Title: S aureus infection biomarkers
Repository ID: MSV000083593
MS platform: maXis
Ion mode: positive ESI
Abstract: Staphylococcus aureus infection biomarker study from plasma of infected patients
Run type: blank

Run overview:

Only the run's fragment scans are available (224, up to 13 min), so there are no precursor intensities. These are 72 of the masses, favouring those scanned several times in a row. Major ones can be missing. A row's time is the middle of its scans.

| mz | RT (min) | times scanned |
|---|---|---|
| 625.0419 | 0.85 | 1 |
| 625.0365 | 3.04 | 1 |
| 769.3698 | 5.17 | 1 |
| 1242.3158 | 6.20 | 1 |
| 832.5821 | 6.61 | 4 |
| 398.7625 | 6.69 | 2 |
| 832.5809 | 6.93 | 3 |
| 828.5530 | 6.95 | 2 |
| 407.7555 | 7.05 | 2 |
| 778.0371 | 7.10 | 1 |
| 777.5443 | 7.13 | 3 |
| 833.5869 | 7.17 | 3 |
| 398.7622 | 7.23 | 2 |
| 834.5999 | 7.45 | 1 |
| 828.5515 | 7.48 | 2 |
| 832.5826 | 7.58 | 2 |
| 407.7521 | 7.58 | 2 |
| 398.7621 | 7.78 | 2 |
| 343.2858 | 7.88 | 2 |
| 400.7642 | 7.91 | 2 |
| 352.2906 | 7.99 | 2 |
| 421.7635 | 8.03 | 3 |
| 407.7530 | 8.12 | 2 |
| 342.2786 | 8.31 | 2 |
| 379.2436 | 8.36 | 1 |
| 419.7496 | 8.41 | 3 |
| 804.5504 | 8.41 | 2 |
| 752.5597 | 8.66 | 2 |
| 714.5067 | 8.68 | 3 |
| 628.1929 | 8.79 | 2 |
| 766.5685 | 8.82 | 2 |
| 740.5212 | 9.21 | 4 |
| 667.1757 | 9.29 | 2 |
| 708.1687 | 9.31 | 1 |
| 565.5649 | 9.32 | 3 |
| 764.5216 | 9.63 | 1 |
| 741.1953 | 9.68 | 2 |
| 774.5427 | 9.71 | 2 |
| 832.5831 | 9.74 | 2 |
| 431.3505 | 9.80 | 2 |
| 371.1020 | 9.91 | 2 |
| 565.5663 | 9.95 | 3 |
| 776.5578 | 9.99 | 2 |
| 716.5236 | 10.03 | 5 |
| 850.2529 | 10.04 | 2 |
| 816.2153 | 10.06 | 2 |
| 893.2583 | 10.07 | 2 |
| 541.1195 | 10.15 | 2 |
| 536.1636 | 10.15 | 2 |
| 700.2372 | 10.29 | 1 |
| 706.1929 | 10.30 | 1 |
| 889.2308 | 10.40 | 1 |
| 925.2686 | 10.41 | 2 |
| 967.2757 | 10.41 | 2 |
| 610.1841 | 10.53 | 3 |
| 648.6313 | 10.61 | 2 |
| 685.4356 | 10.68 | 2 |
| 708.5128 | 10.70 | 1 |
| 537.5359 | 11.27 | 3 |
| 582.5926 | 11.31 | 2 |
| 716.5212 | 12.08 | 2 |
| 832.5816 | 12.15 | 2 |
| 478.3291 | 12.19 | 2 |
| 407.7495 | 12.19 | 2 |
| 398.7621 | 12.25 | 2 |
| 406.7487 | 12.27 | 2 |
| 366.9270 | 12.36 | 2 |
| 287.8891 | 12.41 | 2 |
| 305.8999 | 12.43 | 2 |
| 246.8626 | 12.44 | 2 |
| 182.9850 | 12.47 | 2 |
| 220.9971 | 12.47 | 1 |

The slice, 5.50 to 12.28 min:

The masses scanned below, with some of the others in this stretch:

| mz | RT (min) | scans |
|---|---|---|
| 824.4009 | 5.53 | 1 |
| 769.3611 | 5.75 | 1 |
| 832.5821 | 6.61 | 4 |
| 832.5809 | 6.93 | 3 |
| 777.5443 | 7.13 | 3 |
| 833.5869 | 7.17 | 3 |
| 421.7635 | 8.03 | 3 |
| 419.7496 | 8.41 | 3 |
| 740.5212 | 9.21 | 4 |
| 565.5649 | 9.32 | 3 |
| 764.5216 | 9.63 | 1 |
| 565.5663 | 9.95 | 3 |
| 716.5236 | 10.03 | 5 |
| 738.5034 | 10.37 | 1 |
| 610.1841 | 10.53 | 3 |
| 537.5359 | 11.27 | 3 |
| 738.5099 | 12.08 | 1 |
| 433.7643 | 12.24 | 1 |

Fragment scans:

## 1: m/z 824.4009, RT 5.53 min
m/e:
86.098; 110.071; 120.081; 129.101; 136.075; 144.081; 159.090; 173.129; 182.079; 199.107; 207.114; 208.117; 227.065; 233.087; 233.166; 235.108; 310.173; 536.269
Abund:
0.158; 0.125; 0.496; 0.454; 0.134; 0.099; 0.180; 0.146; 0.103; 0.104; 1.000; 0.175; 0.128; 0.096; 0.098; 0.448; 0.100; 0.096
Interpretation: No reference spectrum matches. Formula: undetermined. Fragments with one fitting formula: 144.081 C10H10N+, 120.081 C8H10N+, 86.098 C5H12N+.

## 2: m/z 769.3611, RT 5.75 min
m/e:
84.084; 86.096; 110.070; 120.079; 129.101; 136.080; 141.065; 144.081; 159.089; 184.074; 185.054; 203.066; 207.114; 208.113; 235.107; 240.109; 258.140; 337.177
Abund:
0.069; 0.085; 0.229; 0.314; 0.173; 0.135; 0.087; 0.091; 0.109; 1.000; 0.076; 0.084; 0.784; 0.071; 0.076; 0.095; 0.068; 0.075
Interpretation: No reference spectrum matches. Formula: undetermined. Fragments with one fitting formula: 144.081 C10H10N+, 86.096 C5H12N+.

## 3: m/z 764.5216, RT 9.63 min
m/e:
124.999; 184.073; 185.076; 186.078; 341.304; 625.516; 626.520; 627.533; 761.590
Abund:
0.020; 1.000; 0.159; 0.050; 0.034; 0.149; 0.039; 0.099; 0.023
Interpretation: Tentative composition C43H75NO8P+. Likely class: Glycerophospholipids.
Peak assignments:
  625.516 = C41H69O4+
  627.533 = C41H71O4+

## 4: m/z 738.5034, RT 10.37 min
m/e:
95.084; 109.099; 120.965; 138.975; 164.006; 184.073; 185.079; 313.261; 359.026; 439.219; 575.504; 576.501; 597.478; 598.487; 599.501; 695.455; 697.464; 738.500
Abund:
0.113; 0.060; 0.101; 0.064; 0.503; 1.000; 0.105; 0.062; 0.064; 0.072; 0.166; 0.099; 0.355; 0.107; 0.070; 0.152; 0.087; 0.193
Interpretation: Tentative composition C39H74NNaO8P+. Likely class: Glycerophospholipids.
Peak assignments:
  164.006 = C2H8NNaO4P+
  439.219 = C21H37NaO6P+
  598.487 = C33H70NNaO4P+
  599.501 = C37H68NaO4+
  695.455 = C37H69NaO8P+ (C2H5N lost)
  738.500 = C39H74NNaO8P+ (precursor)

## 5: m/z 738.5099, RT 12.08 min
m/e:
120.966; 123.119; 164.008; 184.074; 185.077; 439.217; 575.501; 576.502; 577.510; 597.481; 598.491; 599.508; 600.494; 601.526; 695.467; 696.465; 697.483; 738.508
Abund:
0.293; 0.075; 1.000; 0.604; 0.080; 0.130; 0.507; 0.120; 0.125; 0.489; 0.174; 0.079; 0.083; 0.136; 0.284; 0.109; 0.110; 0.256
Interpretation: C39H74NNaO8P+; most likely C39H74NO8P as [M+Na]+. No structure assigned. Likely class: Glycerophospholipids.
Peak assignments:
  164.008 = C2H8NNaO4P+
  439.217 = C21H37NaO6P+
  597.481 = C37H66NaO4+
  697.483 = C39H70O8P+
  738.508 = C39H74NNaO8P+ (precursor)

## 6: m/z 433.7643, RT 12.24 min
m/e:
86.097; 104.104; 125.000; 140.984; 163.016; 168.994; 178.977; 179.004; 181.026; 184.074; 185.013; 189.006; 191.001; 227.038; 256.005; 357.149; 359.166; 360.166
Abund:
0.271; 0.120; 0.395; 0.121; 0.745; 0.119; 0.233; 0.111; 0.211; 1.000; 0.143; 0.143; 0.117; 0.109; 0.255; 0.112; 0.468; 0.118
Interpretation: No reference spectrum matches. Formula: undetermined. Fragments with one fitting formula: 86.097 C5H12N+.

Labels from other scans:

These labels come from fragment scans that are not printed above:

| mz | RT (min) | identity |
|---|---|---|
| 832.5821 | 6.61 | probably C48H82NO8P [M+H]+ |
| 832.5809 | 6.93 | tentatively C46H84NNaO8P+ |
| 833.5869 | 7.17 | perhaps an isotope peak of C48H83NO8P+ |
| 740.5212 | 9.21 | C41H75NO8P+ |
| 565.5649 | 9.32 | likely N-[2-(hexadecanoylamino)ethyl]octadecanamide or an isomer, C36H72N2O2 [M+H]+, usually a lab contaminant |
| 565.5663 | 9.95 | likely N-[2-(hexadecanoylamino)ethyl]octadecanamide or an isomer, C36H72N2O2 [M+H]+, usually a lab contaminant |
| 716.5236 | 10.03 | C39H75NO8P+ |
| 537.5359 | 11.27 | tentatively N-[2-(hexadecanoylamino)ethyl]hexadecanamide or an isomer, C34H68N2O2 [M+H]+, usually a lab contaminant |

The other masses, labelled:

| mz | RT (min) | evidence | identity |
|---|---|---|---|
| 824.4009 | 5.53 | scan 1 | unassigned |
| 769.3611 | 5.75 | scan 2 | unassigned |
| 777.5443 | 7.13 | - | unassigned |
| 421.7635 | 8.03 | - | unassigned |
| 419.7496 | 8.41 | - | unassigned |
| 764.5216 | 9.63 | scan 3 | tentatively C43H75NO8P+ |
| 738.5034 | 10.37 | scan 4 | tentatively C39H74NNaO8P+ |
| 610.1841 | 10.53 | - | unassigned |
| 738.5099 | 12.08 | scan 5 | probably C39H74NO8P [M+Na]+ |
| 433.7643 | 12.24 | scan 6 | unassigned |